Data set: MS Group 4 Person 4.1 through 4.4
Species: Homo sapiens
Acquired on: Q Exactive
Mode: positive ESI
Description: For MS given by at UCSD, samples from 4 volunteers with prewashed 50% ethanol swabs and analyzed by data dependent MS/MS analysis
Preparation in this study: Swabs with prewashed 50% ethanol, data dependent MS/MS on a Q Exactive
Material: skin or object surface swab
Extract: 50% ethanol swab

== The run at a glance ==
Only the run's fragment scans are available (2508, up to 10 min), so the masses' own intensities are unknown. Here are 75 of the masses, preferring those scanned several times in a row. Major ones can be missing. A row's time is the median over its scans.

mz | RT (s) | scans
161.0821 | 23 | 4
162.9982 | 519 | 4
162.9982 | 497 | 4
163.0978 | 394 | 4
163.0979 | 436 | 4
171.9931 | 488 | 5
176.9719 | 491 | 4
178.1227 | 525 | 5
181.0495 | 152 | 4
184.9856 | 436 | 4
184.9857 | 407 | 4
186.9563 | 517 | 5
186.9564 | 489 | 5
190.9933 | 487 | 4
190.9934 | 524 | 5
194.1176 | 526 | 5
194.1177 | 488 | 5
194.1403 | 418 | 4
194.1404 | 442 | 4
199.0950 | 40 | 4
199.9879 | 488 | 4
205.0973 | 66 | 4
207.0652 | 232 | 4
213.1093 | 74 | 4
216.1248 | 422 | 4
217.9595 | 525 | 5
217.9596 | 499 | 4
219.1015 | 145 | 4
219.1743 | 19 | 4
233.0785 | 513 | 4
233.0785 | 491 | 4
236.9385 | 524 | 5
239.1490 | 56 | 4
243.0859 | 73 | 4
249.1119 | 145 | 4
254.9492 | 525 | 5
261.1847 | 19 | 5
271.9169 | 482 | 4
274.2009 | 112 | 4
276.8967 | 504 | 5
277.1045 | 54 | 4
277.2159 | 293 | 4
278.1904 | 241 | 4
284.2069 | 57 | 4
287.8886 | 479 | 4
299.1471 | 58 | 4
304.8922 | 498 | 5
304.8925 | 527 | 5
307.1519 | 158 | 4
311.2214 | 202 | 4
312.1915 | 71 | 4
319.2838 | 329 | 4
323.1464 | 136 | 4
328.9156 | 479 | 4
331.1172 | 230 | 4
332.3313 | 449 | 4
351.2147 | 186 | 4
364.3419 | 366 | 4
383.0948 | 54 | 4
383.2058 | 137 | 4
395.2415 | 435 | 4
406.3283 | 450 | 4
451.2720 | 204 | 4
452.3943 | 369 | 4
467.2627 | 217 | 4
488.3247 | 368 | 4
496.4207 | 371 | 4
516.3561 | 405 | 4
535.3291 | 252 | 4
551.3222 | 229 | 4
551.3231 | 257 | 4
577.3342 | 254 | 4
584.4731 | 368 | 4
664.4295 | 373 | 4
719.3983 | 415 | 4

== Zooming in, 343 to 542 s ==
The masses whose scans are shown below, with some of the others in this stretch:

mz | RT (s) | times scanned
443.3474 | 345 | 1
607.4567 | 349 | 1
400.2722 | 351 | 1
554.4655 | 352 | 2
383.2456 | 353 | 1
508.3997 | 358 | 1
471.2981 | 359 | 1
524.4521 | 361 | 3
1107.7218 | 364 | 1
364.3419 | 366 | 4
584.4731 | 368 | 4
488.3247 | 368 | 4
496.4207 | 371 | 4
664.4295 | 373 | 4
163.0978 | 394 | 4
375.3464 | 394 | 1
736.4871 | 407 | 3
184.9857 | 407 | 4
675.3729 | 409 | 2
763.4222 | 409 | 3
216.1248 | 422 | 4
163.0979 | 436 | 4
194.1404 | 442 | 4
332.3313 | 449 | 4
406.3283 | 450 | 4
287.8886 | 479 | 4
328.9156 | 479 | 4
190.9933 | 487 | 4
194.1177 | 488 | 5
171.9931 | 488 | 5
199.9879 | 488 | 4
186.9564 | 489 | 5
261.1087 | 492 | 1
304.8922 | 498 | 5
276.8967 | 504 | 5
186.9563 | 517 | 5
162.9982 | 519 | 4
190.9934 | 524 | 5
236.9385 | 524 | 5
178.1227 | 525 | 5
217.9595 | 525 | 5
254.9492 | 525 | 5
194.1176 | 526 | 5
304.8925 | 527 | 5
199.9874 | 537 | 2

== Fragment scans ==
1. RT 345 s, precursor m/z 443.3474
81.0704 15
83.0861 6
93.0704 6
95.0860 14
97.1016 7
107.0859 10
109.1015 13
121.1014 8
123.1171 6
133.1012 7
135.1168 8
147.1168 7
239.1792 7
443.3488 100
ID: Fragments with one fitting formula: 147.1168 C11H15+, 135.1168 C10H15+, 133.1012 C10H13+, 123.1171 C9H15+, 121.1014 C9H13+, 109.1015 C8H13+, 107.0859 C8H11+, 97.1016 C7H13+, 95.0860 C7H11+, 93.0704 C7H9+, 83.0861 C6H11+, 81.0704 C6H9+. No formula scored well. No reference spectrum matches.

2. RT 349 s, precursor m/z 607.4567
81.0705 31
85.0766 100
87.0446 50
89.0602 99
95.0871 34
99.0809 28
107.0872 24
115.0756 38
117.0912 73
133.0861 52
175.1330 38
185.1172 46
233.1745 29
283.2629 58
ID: Ion formula probably C36H63O7+. Estimated probability 0.82.
Assigned peaks:
81.0705 = C6H9+
87.0446 = C4H7O2+
99.0809 = C6H11O+
115.0756 = C6H11O2+
117.0912 = C6H13O2+
175.1330 = C9H19O3+
185.1172 = C10H17O3+
233.1745 = C12H25O4+
283.2629 = C18H35O2+

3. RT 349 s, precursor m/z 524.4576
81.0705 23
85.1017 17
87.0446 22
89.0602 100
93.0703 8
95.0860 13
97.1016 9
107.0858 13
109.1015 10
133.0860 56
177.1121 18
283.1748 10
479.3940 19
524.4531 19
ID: Fragments with one fitting formula: 133.0860 C6H13O3+, 109.1015 C8H13+, 107.0858 C8H11+, 97.1016 C7H13+, 95.0860 C7H11+, 93.0703 C7H9+, 89.0602 C4H9O2+, 87.0446 C4H7O2+, 85.1017 C6H13+, 81.0705 C6H9+. Commonly read as 133.0860 (polyethylene glycol unit), 89.0602 (polyethylene glycol unit), though other structures fit. No formula scored well. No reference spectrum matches.

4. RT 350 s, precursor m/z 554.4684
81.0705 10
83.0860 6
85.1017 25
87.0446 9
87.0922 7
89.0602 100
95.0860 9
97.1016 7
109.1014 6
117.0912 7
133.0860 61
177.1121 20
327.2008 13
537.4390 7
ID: Fragments with one fitting formula: 133.0860 C6H13O3+, 117.0912 C6H13O2+, 109.1014 C8H13+, 97.1016 C7H13+, 95.0860 C7H11+, 89.0602 C4H9O2+, 87.0922 C4H11N2+, 87.0446 C4H7O2+, 85.1017 C6H13+, 83.0860 C6H11+, 81.0705 C6H9+. Commonly read as 133.0860 (polyethylene glycol unit), 89.0602 (polyethylene glycol unit), though other structures fit. No formula scored well. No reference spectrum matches.

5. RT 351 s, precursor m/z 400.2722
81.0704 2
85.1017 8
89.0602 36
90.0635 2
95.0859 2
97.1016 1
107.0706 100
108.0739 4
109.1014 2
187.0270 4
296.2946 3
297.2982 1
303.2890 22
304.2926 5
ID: Tentatively 2-(2-tetradecoxyethoxy)ethyl hydrogen sulfate, CCCCCCCCCCCCCCOCCOCCOS(=O)(=O)O or a related isomer (C18H38O6S, [M+NH4]+). Estimated probability 0.61.
Assigned peaks:
85.1017 = C6H13+
89.0602 = C4H9O2+
107.0706 = C4H11O3+
303.2890 = C18H39O3+

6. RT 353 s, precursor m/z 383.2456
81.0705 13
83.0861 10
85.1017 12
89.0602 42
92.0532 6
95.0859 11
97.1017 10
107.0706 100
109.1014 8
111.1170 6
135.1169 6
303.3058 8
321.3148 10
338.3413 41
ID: Appears at about the same time as scan 5, and together they fit one molecule, C18H38O6S, as [M+NH4]+ there and [M+H]+ here. So this ion is probably C18H39O6S+.
Structure candidates for C18H38O6S [M+H]+, most likely first:
2-(2-tetradecoxyethoxy)ethyl hydrogen sulfate, CCCCCCCCCCCCCCOCCOCCOS(=O)(=O)O (0.38)
other (0.62)
Assigned peaks:
81.0705 = C6H9+
83.0861 = C6H11+
85.1017 = C6H13+
89.0602 = C4H9O2+
95.0859 = C7H11+
97.1017 = C7H13+
107.0706 = C4H11O3+
109.1014 = C8H13+
111.1170 = C8H15+
135.1169 = C10H15+

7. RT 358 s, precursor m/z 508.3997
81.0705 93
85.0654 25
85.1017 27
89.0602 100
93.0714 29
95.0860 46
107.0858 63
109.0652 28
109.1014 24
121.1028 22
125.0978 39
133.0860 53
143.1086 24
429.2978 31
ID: Ion C30H54NO5+, likely [M+NH4]+ of C30H50O5; structure open. Estimated probability 0.85.
Assigned peaks:
81.0705 = C6H9+
85.0654 = C5H9O+
85.1017 = C6H13+
95.0860 = C7H11+
107.0858 = C8H11+
109.0652 = C7H9O+
109.1014 = C8H13+

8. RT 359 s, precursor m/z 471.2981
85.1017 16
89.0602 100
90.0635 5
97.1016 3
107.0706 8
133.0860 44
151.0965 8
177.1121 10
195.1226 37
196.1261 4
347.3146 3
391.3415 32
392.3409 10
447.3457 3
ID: Tentatively CCCCCCCCCCCCCCOCCOCCOCCOCCOS(=O)(=O)O or a related isomer (C22H46O8S, [M+H]+). Estimated probability 0.53.
Assigned peaks:
85.1017 = C6H13+
89.0602 = C4H9O2+
107.0706 = C4H11O3+
133.0860 = C6H13O3+
151.0965 = C6H15O4+
177.1121 = C8H17O4+
195.1226 = C8H19O5+
391.3415 = C22H47O5+

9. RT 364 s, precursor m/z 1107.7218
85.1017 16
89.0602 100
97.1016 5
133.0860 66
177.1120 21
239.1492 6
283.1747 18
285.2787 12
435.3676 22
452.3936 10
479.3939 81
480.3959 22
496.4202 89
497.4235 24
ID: Fragments with one fitting formula: 133.0860 C6H13O3+, 97.1016 C7H13+, 89.0602 C4H9O2+, 85.1017 C6H13+. Commonly read as 133.0860 (polyethylene glycol unit), 89.0602 (polyethylene glycol unit), though other structures fit. No formula scored well. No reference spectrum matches.

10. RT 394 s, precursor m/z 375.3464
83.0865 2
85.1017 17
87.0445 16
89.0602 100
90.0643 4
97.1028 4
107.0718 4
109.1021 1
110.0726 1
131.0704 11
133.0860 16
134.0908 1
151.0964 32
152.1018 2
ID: Tentatively 2-[2-(2-hexadecoxyethoxy)ethoxy]ethanol, CCCCCCCCCCCCCCCCOCCOCCOCCO or a related isomer (C22H46O4, [M+H]+). Estimated probability 0.68. Likely class: Organooxygen compounds.
Assigned peaks:
85.1017 = C6H13+
87.0445 = C4H7O2+
131.0704 = C6H11O3+
151.0964 = C6H15O4+

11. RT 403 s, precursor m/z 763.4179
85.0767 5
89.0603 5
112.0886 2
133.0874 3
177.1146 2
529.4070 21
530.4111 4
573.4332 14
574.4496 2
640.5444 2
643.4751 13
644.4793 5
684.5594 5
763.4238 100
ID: Fragments with one fitting formula: 89.0603 C4H9O2+, 85.0767 C4H9N2+. Commonly read as 89.0603 (polyethylene glycol unit), though other structures fit. No formula scored well. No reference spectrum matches.

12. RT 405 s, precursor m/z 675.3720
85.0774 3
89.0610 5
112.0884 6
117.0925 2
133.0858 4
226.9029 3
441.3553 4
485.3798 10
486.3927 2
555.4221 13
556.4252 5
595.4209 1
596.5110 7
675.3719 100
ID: No formula scored well. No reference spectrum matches.

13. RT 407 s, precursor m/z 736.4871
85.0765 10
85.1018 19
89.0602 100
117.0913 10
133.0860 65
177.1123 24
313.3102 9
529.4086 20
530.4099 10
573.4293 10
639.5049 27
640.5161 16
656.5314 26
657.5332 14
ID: Tentatively CCCCCCCCCCCCCCCCOCCOCCOCCOCCOCCOCCOCCOCCOCCOS(=O)(=O)O or a related isomer (C34H70O13S, [M+NH4]+). Estimated probability 0.56.
Assigned peaks:
85.1018 = C6H13+
89.0602 = C4H9O2+
117.0913 = C6H13O2+
133.0860 = C6H13O3+
177.1123 = C8H17O4+
313.3102 = C20H41O2+
639.5049 = C34H71O10+

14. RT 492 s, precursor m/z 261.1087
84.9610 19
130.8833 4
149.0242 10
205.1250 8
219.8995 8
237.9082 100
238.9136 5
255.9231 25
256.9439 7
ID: Reads as inorganic or metal-containing ion. Estimated probability 0.80.

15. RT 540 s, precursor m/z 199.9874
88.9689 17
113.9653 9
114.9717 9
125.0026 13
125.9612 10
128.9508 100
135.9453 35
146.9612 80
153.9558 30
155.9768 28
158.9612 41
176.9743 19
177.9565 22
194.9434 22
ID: Reads as inorganic or metal-containing ion. Estimated probability 0.80.

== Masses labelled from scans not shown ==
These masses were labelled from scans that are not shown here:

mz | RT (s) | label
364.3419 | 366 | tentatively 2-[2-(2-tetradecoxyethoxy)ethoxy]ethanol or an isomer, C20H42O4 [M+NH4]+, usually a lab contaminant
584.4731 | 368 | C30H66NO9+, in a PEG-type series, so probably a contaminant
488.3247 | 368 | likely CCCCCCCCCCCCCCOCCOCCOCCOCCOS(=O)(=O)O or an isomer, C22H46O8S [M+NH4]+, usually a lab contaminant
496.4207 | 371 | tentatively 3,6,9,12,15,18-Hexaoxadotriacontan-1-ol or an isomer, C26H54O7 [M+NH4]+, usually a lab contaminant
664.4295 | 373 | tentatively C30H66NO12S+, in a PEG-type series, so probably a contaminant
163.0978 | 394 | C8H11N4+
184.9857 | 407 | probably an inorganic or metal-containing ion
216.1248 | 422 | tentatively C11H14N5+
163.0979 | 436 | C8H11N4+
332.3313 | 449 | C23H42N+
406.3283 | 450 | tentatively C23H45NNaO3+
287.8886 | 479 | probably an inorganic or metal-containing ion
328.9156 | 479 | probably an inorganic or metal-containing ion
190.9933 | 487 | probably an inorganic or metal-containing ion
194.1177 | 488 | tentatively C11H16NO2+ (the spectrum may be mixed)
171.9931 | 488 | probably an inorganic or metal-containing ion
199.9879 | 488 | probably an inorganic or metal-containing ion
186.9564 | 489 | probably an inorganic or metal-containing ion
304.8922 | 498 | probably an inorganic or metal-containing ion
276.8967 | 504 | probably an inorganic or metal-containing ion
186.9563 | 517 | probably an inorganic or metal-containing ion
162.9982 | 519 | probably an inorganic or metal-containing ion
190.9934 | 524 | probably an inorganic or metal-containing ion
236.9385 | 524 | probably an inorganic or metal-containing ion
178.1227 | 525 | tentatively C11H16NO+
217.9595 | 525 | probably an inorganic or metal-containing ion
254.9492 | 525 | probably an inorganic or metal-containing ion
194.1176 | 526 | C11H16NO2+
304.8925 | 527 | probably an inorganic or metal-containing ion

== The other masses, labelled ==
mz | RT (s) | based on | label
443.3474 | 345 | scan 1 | no label
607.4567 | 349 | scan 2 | tentatively C36H63O7+
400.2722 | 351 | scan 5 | tentatively 2-(2-tetradecoxyethoxy)ethyl hydrogen sulfate or an isomer, C18H38O6S [M+NH4]+, usually a lab contaminant
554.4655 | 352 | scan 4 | no label
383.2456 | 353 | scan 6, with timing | probably [M+H]+ of the molecule that gives 400.2722 (C18H38O6S), usually a lab contaminant
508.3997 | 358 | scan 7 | probably C30H50O5 [M+NH4]+
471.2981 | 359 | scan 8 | tentatively CCCCCCCCCCCCCCOCCOCCOCCOCCOS(=O)(=O)O or an isomer, C22H46O8S [M+H]+, usually a lab contaminant
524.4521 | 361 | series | likely an ethoxylated polymer, one of a series with steps of C2H4O
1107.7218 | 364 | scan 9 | no label
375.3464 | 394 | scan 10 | tentatively 2-[2-(2-hexadecoxyethoxy)ethoxy]ethanol or an isomer, C22H46O4 [M+H]+, usually a lab contaminant
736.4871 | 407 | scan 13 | tentatively CCCCCCCCCCCCCCCCOCCOCCOCCOCCOCCOCCOCCOCCOCCOS(=O)(=O)O or an isomer, C34H70O13S [M+NH4]+, usually a lab contaminant
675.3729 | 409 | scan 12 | no label
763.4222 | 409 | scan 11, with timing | probably [M+2Na-H]+ of the molecule that gives 736.4871 (C34H70O13S), usually a lab contaminant
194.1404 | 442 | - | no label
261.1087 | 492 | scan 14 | probably an inorganic or metal-containing ion
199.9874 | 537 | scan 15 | probably an inorganic or metal-containing ion

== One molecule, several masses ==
- At 351 s, 2 masses probably come from one molecule, tentatively 2-(2-tetradecoxyethoxy)ethyl hydrogen sulfate or an isomer (C18H38O6S), usually a lab contaminant: 400.2722 [M+NH4]+ and 383.2456 [M+H]+.
- At 407 s, 2 masses probably come from one molecule, tentatively CCCCCCCCCCCCCCCCOCCOCCOCCOCCOCCOCCOCCOCCOCCOS(=O)(=O)O or an isomer (C34H70O13S), usually a lab contaminant: 736.4871 [M+NH4]+ and 763.4222 [M+2Na-H]+.